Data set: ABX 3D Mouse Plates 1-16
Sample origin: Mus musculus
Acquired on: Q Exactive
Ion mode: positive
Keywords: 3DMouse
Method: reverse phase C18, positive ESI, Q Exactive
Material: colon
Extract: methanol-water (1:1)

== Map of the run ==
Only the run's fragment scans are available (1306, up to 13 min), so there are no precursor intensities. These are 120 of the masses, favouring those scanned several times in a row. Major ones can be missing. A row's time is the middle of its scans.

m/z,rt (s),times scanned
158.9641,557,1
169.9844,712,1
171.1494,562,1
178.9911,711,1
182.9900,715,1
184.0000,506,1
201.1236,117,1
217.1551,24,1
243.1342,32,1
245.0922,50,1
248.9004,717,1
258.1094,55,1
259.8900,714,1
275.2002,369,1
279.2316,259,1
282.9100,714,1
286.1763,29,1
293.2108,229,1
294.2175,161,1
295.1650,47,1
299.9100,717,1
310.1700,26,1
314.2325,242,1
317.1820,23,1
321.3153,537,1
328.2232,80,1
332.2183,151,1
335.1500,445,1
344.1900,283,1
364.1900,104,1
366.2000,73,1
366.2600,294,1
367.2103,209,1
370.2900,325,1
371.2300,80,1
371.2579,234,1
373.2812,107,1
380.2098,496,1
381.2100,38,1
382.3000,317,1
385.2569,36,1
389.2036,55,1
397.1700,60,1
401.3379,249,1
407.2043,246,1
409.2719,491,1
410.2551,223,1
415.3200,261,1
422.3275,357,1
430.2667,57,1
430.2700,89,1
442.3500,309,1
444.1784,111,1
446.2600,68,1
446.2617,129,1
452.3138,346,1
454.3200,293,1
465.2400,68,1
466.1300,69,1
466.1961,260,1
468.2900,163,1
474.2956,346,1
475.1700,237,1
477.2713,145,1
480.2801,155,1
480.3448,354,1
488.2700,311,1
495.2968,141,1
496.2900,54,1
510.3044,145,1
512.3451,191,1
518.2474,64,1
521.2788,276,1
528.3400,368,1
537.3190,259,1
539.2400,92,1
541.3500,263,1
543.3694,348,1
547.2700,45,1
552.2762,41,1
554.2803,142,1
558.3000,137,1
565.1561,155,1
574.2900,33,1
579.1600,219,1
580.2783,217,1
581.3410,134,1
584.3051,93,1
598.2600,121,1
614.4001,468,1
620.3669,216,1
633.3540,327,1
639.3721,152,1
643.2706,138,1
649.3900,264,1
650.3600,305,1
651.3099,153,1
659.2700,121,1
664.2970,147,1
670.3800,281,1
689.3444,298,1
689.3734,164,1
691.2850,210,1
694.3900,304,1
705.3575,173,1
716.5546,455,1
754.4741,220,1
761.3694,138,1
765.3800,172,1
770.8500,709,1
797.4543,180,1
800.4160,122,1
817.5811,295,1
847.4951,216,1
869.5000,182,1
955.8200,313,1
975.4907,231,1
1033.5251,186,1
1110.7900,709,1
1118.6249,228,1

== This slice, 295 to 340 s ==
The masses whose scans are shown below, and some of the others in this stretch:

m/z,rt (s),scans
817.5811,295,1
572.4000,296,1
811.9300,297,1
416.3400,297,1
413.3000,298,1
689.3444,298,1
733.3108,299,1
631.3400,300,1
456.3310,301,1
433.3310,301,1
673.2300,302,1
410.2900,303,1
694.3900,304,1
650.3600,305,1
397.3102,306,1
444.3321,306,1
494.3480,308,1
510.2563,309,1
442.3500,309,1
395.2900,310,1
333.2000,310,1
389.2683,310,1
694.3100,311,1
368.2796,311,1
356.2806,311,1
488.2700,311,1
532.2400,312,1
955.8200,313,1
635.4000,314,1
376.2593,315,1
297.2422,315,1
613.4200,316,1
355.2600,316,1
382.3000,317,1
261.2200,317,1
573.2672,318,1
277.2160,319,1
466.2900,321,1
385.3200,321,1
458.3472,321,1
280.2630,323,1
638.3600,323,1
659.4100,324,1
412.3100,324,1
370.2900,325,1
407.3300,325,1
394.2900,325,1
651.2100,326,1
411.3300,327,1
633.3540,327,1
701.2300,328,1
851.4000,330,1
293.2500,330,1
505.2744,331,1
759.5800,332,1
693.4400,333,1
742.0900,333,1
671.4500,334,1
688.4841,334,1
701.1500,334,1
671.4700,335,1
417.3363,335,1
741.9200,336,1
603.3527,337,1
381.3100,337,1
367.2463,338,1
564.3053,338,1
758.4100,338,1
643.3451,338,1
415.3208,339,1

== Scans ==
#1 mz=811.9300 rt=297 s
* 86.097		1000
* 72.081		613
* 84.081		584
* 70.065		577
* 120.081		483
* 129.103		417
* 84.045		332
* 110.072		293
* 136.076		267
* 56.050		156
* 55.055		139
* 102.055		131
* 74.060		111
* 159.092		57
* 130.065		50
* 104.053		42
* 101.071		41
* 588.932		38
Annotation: Small ions: 159.092 C10H11N2+, 136.076 C8H10NO+, 102.055 C4H8NO2+, 86.097 C5H12N+, 84.081 C5H10N+, 84.045 C4H6NO+, 74.060 C3H8NO+, 72.081 C4H10N+, 70.065 C4H8N+, 56.050 C3H6N+, 55.055 C4H7+. Commonly read as 136.076 (tyrosine immonium), 86.097 (leucine or isoleucine immonium), 84.081 (lysine or pipecolate immonium), though other structures fit. No confident formula. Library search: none.

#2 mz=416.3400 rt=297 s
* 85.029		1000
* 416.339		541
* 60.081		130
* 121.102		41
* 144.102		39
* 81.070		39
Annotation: A weak lead: CAR 16:0;O, C23H45NO5, [M+H]+.
Fragment ions: 60.081 C3H10N+ | 85.029 C4H5O2+ | 121.102 C9H13+ | 416.339 precursor

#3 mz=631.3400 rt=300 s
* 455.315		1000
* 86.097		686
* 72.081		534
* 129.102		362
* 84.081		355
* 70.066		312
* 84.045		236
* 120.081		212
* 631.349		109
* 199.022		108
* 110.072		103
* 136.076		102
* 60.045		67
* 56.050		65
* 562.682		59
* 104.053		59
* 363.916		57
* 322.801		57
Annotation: Small ions: 110.072 C5H8N3+, 86.097 C5H12N+, 84.081 C5H10N+, 84.045 C4H6NO+, 72.081 C4H10N+, 70.066 C4H8N+, 60.045 C2H6NO+, 56.050 C3H6N+. Commonly read as 86.097 (leucine or isoleucine immonium), 84.081 (lysine or pipecolate immonium), 84.045 (glutamate or glutamine fragment), though other structures fit. No confident formula. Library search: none.

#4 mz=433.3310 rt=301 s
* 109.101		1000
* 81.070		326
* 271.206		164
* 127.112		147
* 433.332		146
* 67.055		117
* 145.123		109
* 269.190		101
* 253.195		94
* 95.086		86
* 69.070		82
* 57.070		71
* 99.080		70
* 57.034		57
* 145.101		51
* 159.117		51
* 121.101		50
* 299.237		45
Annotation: Ion formula C27H45O4+; adduct and structure open. Likely class: Steroids and steroid derivatives.
Fragment ions: 57.034 C3H5O+ | 57.070 C4H9+ | 67.055 C5H7+ | 69.070 C5H9+ | 81.070 C6H9+ | 95.086 C7H11+ | 99.080 C6H11O+ | 109.101 C8H13+ | 121.101 C9H13+ | 127.112 C8H15O+ | 145.101 C11H13+ | 145.123 C8H17O2+ | 159.117 C12H15+ | 271.206 C19H27O+ (loss of C8H18O3) | 299.237 C21H31O+ (loss of C6H14O3) | 433.332 precursor

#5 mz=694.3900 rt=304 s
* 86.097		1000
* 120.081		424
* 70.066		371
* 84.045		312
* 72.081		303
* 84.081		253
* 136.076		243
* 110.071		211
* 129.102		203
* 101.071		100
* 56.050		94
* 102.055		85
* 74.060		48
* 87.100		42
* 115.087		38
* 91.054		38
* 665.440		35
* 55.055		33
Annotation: Small ions: 136.076 C8H10NO+, 110.071 C5H8N3+, 102.055 C4H8NO2+, 101.071 C4H9N2O+, 86.097 C5H12N+, 84.081 C5H10N+, 84.045 C4H6NO+, 72.081 C4H10N+, 70.066 C4H8N+, 56.050 C3H6N+. Commonly read as 136.076 (tyrosine immonium), 110.071 (histidine immonium), 86.097 (leucine or isoleucine immonium), though other structures fit. No confident formula. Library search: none.

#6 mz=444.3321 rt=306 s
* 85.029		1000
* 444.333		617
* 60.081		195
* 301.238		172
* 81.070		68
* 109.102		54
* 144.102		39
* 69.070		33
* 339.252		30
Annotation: [M+H]+ of CAR 17:1;O2, C24H45NO6 (rule-based lipid annotation).
Fragment ions: 60.081 C3H10N+ | 81.070 C6H9+ | 85.029 C4H5O2+ | 109.102 C8H13+ | 301.238 C17H33O4+ (loss of C7H13NO2) | 444.333 precursor

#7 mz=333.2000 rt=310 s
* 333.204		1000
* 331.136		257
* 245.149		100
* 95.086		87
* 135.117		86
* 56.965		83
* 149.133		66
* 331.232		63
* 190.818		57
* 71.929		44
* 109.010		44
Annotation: Small ions: 149.133 C11H17+, 135.117 C10H15+, 95.086 C7H11+. No confident formula. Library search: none.

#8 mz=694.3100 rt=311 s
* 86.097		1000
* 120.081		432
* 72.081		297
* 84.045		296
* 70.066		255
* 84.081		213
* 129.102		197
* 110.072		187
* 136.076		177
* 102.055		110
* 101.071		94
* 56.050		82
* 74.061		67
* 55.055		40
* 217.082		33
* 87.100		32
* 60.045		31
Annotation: Small ions: 136.076 C8H10NO+, 102.055 C4H8NO2+, 101.071 C4H9N2O+, 86.097 C5H12N+, 84.081 C5H10N+, 84.045 C4H6NO+, 74.061 C3H8NO+, 72.081 C4H10N+, 70.066 C4H8N+, 56.050 C3H6N+. Commonly read as 136.076 (tyrosine immonium), 86.097 (leucine or isoleucine immonium), 84.081 (lysine or pipecolate immonium), though other structures fit. No confident formula. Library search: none.

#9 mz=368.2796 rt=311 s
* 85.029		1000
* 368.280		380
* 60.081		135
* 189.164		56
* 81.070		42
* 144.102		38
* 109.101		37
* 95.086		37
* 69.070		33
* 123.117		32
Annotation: [M+H]+ of CAR 14:2, C21H37NO4 (rule-based lipid annotation). Double-bond position and branching are not determined.
Fragment ions: 60.081 C3H10N+ | 81.070 C6H9+ | 85.029 C4H5O2+ | 189.164 C14H21+ (loss of C7H17NO4) | 368.280 precursor

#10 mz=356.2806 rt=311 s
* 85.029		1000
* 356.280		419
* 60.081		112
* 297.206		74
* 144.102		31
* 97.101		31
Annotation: Lipid: CAR 13:1 (C20H37NO4, [M+H]+). The chain is known only by its carbons and double bonds.
Fragment ions: 60.081 C3H10N+ | 85.029 C4H5O2+ | 297.206 C17H29O4+ (loss of C3H9N) | 356.280 precursor

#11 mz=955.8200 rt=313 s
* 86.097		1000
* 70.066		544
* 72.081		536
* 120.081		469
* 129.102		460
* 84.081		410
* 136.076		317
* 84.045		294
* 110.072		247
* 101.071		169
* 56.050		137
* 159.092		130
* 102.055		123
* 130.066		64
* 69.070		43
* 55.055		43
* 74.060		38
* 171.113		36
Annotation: Small ions: 159.092 C10H11N2+, 130.066 C9H8N+, 102.055 C4H8NO2+, 101.071 C4H9N2O+, 86.097 C5H12N+, 84.081 C5H10N+, 84.045 C4H6NO+, 72.081 C4H10N+, 70.066 C4H8N+, 56.050 C3H6N+. Commonly read as 86.097 (leucine or isoleucine immonium), 84.081 (lysine or pipecolate immonium), 84.045 (glutamate or glutamine fragment), though other structures fit. No confident formula. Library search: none.

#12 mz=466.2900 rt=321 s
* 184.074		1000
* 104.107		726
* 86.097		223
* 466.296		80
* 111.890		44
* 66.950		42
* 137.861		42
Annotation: C22H45NO7P+; most likely C22H44NO7P as [M+H]+. No structure assigned. Likely class: Glycerophospholipids.
Fragment ions: 86.097 C5H12N+ | 104.107 C5H14NO+ | 184.074 C5H15NO4P+ | 466.296 precursor

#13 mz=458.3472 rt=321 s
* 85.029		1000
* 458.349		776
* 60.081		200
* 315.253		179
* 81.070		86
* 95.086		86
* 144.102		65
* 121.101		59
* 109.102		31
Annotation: Fragments are those of a acylcarnitine. Mass fits CAR 18:1;O2, C25H47NO6, as [M+H]+.
Fragment ions: 60.081 C3H10N+ | 81.070 C6H9+ | 85.029 C4H5O2+ | 95.086 C7H11+ | 121.101 C9H13+ | 144.102 C7H14NO2+ | 315.253 C18H35O4+ (loss of C7H13NO2) | 458.349 precursor

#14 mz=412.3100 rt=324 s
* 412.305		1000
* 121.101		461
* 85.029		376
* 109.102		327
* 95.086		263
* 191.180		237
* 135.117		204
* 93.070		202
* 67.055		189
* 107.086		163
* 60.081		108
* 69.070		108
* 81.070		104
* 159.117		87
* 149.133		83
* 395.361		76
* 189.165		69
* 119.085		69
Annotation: Small ions: 159.117 C12H15+, 149.133 C11H17+, 135.117 C10H15+, 121.101 C9H13+, 119.085 C9H11+, 109.102 C8H13+, 107.086 C8H11+, 95.086 C7H11+, 93.070 C7H9+, 85.029 C4H5O2+, 81.070 C6H9+, 69.070 C5H9+, 67.055 C5H7+, 60.081 C3H10N+. Commonly read as 85.029 (the acylcarnitine marker), though other structures fit. No confident formula. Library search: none.

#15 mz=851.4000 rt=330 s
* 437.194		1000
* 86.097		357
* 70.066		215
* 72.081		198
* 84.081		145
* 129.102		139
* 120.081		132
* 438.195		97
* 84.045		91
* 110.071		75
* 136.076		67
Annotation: Small ions: 110.071 C5H8N3+, 86.097 C5H12N+, 84.081 C5H10N+, 84.045 C4H6NO+, 72.081 C4H10N+, 70.066 C4H8N+. Commonly read as 86.097 (leucine or isoleucine immonium), 70.066 (proline immonium), though other structures fit. No confident formula. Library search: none.

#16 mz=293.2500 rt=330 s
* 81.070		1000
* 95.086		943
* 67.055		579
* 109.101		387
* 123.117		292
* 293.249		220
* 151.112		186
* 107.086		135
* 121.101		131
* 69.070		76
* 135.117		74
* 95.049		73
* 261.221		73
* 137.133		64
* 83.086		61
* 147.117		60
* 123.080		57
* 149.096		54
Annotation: C19H33O2+; most likely C19H32O2 as [M+H]+. No structure assigned.
Fragment ions: 67.055 C5H7+ | 69.070 C5H9+ | 81.070 C6H9+ | 83.086 C6H11+ | 95.049 C6H7O+ (loss of C13H26O) | 95.086 C7H11+ (loss of C12H22O2) | 107.086 C8H11+ (loss of C11H22O2) | 109.101 C8H13+ (loss of C11H20O2) | 121.101 C9H13+ (loss of C10H20O2) | 123.080 C8H11O+ (loss of C11H22O) | 123.117 C9H15+ (loss of C10H18O2) | 135.117 C10H15+ (loss of C9H18O2) | 137.133 C10H17+ (loss of C9H16O2) | 147.117 C11H15+ (loss of C8H18O2) | 149.096 C10H13O+ (loss of C9H20O) | 151.112 C10H15O+ (loss of C9H18O) | 261.221 C18H29O+ (loss of CH4O) | 293.249 precursor

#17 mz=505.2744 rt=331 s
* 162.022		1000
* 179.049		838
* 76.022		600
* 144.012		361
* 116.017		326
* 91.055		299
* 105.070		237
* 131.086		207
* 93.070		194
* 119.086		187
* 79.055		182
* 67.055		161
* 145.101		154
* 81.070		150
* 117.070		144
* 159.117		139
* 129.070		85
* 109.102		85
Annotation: Ion formula probably C27H41N2O5S+.
Fragment ions: 67.055 C5H7+ | 76.022 C2H6NS+ | 79.055 C6H7+ | 81.070 C6H9+ | 91.055 C7H7+ | 93.070 C7H9+ | 105.070 C8H9+ | 109.102 C8H13+ | 116.017 C4H6NOS+ | 117.070 C9H9+ | 119.086 C9H11+ | 129.070 C10H9+ | 131.086 C10H11+ | 144.012 C5H6NO2S+ | 145.101 C11H13+ | 159.117 C12H15+ | 162.022 C5H8NO3S+

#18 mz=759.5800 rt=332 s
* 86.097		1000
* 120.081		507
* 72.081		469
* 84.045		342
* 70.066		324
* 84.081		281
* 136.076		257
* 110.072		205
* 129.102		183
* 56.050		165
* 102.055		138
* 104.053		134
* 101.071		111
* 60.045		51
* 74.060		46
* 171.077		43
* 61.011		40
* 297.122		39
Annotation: Small ions: 136.076 C8H10NO+, 110.072 C5H8N3+, 102.055 C4H8NO2+, 101.071 C4H9N2O+, 86.097 C5H12N+, 84.081 C5H10N+, 84.045 C4H6NO+, 72.081 C4H10N+, 70.066 C4H8N+, 60.045 C2H6NO+, 56.050 C3H6N+. Commonly read as 136.076 (tyrosine immonium), 110.072 (histidine immonium), 86.097 (leucine or isoleucine immonium), though other structures fit. No confident formula. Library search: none.

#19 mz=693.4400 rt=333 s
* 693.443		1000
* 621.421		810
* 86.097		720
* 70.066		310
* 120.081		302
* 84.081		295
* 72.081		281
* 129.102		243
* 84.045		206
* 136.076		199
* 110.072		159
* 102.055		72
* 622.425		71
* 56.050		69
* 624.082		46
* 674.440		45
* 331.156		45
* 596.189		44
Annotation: Small ions: 136.076 C8H10NO+, 110.072 C5H8N3+, 102.055 C4H8NO2+, 86.097 C5H12N+, 84.081 C5H10N+, 84.045 C4H6NO+, 72.081 C4H10N+, 70.066 C4H8N+, 56.050 C3H6N+. Commonly read as 136.076 (tyrosine immonium), 110.072 (histidine immonium), 86.097 (leucine or isoleucine immonium), though other structures fit. No confident formula. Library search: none.

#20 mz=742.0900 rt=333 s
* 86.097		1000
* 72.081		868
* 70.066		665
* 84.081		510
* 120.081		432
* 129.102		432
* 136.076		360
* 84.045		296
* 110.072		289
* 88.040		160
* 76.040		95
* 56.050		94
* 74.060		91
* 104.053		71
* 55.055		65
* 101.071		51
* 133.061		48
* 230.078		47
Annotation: Small ions: 136.076 C8H10NO+, 110.072 C5H8N3+, 101.071 C4H9N2O+, 88.040 C3H6NO2+, 86.097 C5H12N+, 84.081 C5H10N+, 84.045 C4H6NO+, 76.040 C2H6NO2+, 74.060 C3H8NO+, 72.081 C4H10N+, 70.066 C4H8N+, 56.050 C3H6N+, 55.055 C4H7+. Commonly read as 136.076 (tyrosine immonium), 110.072 (histidine immonium), 86.097 (leucine or isoleucine immonium), though other structures fit. No confident formula. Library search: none.

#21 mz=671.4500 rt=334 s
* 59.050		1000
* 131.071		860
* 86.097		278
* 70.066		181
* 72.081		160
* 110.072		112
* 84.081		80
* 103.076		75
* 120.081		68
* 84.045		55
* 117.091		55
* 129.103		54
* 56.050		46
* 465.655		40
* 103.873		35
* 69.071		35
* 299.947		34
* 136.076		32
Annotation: Small ions: 131.071 C6H11O3+, 103.076 C5H11O2+, 86.097 C5H12N+, 84.081 C5H10N+, 84.045 C4H6NO+, 72.081 C4H10N+, 70.066 C4H8N+, 59.050 C3H7O+. Commonly read as 86.097 (leucine or isoleucine immonium), 70.066 (proline immonium), though other structures fit. Formula candidates: C35H63N2O10+, score 0.12. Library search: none.

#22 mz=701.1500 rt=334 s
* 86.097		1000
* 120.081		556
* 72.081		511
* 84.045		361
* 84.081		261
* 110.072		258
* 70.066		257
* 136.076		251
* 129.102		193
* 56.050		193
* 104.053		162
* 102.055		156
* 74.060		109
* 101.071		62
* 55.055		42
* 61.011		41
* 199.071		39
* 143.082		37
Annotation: Small ions: 102.055 C4H8NO2+, 101.071 C4H9N2O+, 86.097 C5H12N+, 84.081 C5H10N+, 84.045 C4H6NO+, 74.060 C3H8NO+, 72.081 C4H10N+, 70.066 C4H8N+, 56.050 C3H6N+. Commonly read as 86.097 (leucine or isoleucine immonium), 84.081 (lysine or pipecolate immonium), 84.045 (glutamate or glutamine fragment), though other structures fit. No confident formula. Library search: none.

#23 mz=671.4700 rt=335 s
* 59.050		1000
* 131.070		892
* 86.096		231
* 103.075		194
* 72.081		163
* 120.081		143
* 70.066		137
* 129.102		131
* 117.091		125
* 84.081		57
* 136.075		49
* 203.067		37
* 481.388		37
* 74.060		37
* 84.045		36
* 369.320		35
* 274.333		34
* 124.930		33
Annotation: Small ions: 131.070 C6H11O3+, 117.091 C6H13O2+, 86.096 C5H12N+, 84.081 C5H10N+, 72.081 C4H10N+, 70.066 C4H8N+, 59.050 C3H7O+. Commonly read as 86.096 (leucine or isoleucine immonium), though other structures fit. No confident formula. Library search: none.

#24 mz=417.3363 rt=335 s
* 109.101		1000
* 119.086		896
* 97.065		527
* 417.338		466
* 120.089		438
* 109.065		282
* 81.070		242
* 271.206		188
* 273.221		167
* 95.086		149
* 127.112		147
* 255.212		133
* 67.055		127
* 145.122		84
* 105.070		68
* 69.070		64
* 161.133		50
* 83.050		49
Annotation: C27H45O3+; most likely C27H44O3 as [M+H]+. No structure assigned. Likely class: Steroids and steroid derivatives.
Ranked candidates for C27H44O3 [M+H]+: 20,22-Dihydroxycholest-4-en-3-one, CC(C)CCC(O)C(C)(O)C1CCC2C3CCC4=CC(=O)CCC4(C)C3CCC21C, p=16% | CC(C(O)CCC(C)(C)O)C1CCC2C3CCC4=CC(=O)CCC4(C)C3CCC12C, p=9% | CC(C)CC(O)CC(C)(O)C1CCC2C3CCC4=CC(=O)CCC4(C)C3CCC21C, p=8% | stachsterol, CC(C)(O)CCCC(C)(O)C1CCC2C3CCC4=CC(=O)CCC4(C)C3CCC21C, p=4% | not listed, p=63%
Fragment ions: 67.055 C5H7+ | 69.070 C5H9+ | 81.070 C6H9+ | 83.050 C5H7O+ | 95.086 C7H11+ | 97.065 C6H9O+ | 105.070 C8H9+ | 109.065 C7H9O+ | 109.101 C8H13+ | 119.086 C9H11+ | 127.112 C8H15O+ | 145.122 C8H17O2+ | 161.133 C12H17+ | 255.212 C19H27+ (loss of C8H18O3) | 271.206 C19H27O+ (loss of C8H18O2) | 273.221 C19H29O+ (loss of C8H16O2) | 417.338 precursor

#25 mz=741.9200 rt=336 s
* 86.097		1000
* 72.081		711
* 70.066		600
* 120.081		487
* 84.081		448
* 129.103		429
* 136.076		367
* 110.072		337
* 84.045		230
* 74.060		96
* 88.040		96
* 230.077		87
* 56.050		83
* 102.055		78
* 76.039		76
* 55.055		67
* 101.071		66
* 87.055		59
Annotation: Small ions: 136.076 C8H10NO+, 102.055 C4H8NO2+, 101.071 C4H9N2O+, 88.040 C3H6NO2+, 87.055 C3H7N2O+, 86.097 C5H12N+, 84.081 C5H10N+, 84.045 C4H6NO+, 76.039 C2H6NO2+, 74.060 C3H8NO+, 72.081 C4H10N+, 70.066 C4H8N+, 56.050 C3H6N+, 55.055 C4H7+. Commonly read as 136.076 (tyrosine immonium), 86.097 (leucine or isoleucine immonium), 84.081 (lysine or pipecolate immonium), though other structures fit. No confident formula. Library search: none.

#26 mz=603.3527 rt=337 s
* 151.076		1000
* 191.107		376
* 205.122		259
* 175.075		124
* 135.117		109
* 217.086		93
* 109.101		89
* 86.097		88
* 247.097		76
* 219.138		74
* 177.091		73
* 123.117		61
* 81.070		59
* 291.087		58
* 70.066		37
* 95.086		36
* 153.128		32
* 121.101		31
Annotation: Ion formula C34H51O9+; adduct and structure open.
Fragment ions: 81.070 C6H9+ | 109.101 C8H13+ | 123.117 C9H15+ | 135.117 C10H15+ | 151.076 C9H11O2+ | 175.075 C11H11O2+ | 177.091 C11H13O2+ | 191.107 C12H15O2+ | 205.122 C13H17O2+ | 217.086 C13H13O3+ | 219.138 C14H19O2+ | 247.097 C14H15O4+ | 291.087 C15H15O6+

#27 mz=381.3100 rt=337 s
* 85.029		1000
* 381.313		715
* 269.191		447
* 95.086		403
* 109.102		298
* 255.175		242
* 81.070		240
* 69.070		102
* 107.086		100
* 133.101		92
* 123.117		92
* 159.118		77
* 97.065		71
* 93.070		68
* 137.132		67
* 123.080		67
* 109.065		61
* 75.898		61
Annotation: Small ions: 159.118 C12H15+, 137.132 C10H17+, 133.101 C10H13+, 123.117 C9H15+, 109.102 C8H13+, 109.065 C7H9O+, 107.086 C8H11+, 95.086 C7H11+, 93.070 C7H9+, 85.029 C4H5O2+, 81.070 C6H9+, 69.070 C5H9+. Formula candidates: C22H41N2O3+, score 0.33. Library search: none.

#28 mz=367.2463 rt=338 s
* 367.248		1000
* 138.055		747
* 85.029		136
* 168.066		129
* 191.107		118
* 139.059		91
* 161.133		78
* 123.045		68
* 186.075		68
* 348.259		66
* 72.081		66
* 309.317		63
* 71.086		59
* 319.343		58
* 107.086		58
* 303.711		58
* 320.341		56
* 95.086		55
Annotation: Ion formula probably C21H35O5+. A better scan would help confirm this.

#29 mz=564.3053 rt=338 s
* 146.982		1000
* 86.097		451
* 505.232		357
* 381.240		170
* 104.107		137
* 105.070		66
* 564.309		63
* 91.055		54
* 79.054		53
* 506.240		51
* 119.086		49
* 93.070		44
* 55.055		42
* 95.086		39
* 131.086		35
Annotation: Probably LPC 20:5, C28H48NO7P, as [M+Na]+.
Fragment ions: 55.055 C4H7+ | 79.054 C6H7+ | 86.097 C5H12N+ | 91.055 C7H7+ | 93.070 C7H9+ | 104.107 C5H14NO+ | 105.070 C8H9+ | 119.086 C9H11+ | 146.982 C2H5NaO4P+ | 505.232 C25H39NaO7P+ (loss of C3H9N) | 564.309 precursor

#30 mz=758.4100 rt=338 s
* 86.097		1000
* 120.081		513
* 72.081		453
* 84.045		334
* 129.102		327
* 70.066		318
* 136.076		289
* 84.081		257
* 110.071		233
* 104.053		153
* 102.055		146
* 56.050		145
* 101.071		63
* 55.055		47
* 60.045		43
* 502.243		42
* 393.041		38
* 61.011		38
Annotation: Small ions: 136.076 C8H10NO+, 110.071 C5H8N3+, 102.055 C4H8NO2+, 101.071 C4H9N2O+, 86.097 C5H12N+, 84.081 C5H10N+, 84.045 C4H6NO+, 72.081 C4H10N+, 70.066 C4H8N+, 56.050 C3H6N+. Commonly read as 136.076 (tyrosine immonium), 110.071 (histidine immonium), 86.097 (leucine or isoleucine immonium), though other structures fit. No confident formula. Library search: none.

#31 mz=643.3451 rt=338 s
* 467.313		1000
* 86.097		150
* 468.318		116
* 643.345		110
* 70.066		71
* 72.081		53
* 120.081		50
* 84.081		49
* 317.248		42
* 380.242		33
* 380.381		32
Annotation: Losses from the precursor: C6H8O6 to 467.313. Small ions: 86.097 C5H12N+, 72.081 C4H10N+, 70.066 C4H8N+. Commonly read as 86.097 (leucine or isoleucine immonium), though other structures fit. Formula candidates: C31H51N2O12+, score 0.16. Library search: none.

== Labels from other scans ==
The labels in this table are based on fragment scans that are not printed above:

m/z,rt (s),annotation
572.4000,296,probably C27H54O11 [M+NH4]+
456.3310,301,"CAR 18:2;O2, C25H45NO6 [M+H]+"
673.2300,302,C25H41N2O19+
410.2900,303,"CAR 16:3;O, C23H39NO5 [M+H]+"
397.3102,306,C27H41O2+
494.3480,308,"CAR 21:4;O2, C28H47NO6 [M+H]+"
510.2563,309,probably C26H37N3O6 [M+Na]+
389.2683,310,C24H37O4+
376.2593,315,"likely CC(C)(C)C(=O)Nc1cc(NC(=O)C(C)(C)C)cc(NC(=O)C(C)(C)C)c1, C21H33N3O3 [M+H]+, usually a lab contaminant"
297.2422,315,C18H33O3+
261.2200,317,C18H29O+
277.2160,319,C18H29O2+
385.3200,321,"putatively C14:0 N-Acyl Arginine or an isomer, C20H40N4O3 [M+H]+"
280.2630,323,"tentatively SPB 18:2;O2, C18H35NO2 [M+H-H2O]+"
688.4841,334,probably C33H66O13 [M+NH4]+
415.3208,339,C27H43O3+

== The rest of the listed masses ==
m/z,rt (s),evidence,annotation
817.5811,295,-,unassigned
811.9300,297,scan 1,unassigned
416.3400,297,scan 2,"tentatively CAR 16:0;O, C23H45NO5 [M+H]+"
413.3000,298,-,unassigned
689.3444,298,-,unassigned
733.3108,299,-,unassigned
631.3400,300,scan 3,unassigned
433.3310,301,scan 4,C27H45O4+
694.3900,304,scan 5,unassigned
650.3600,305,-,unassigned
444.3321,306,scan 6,"CAR 17:1;O2, C24H45NO6 [M+H]+"
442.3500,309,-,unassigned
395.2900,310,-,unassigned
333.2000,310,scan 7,unassigned
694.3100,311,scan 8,unassigned
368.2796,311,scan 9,"CAR 14:2, C21H37NO4 [M+H]+"
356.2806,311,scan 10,"CAR 13:1, C20H37NO4 [M+H]+"
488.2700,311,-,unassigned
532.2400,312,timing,probably [M+2Na-H]+ of the molecule that gives 510.2563 (C26H37N3O6)
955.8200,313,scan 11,unassigned
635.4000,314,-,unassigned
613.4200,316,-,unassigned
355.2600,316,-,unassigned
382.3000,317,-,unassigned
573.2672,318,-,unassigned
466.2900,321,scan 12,probably C22H44NO7P [M+H]+
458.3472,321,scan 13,"CAR 18:1;O2, C25H47NO6 [M+H]+"
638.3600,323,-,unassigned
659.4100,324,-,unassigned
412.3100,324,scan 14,unassigned
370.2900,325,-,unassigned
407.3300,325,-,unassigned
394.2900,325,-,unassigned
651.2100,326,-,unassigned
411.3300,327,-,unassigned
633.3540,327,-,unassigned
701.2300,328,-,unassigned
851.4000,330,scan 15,unassigned
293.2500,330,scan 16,probably C19H32O2 [M+H]+
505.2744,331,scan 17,tentatively C27H41N2O5S+
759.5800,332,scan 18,unassigned
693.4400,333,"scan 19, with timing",probably [M+Na]+ of the molecule that gives 688.4841 (C33H66O13)
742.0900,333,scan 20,unassigned
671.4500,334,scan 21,unassigned
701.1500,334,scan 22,unassigned
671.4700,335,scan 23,unassigned
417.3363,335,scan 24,probably C27H44O3 [M+H]+
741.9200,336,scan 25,unassigned
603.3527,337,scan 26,C34H51O9+
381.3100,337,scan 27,unassigned
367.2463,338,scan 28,tentatively C21H35O5+
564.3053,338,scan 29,"likely LPC 20:5, C28H48NO7P [M+Na]+"
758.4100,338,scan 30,unassigned
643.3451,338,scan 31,unassigned

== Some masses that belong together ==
- At 309 s, 2 masses probably come from one molecule, C26H37N3O6: 510.2563 [M+Na]+ and 532.2400 [M+2Na-H]+.
- At 334 s, 2 masses probably come from one molecule, C33H66O13: 688.4841 [M+NH4]+ and 693.4400 [M+Na]+.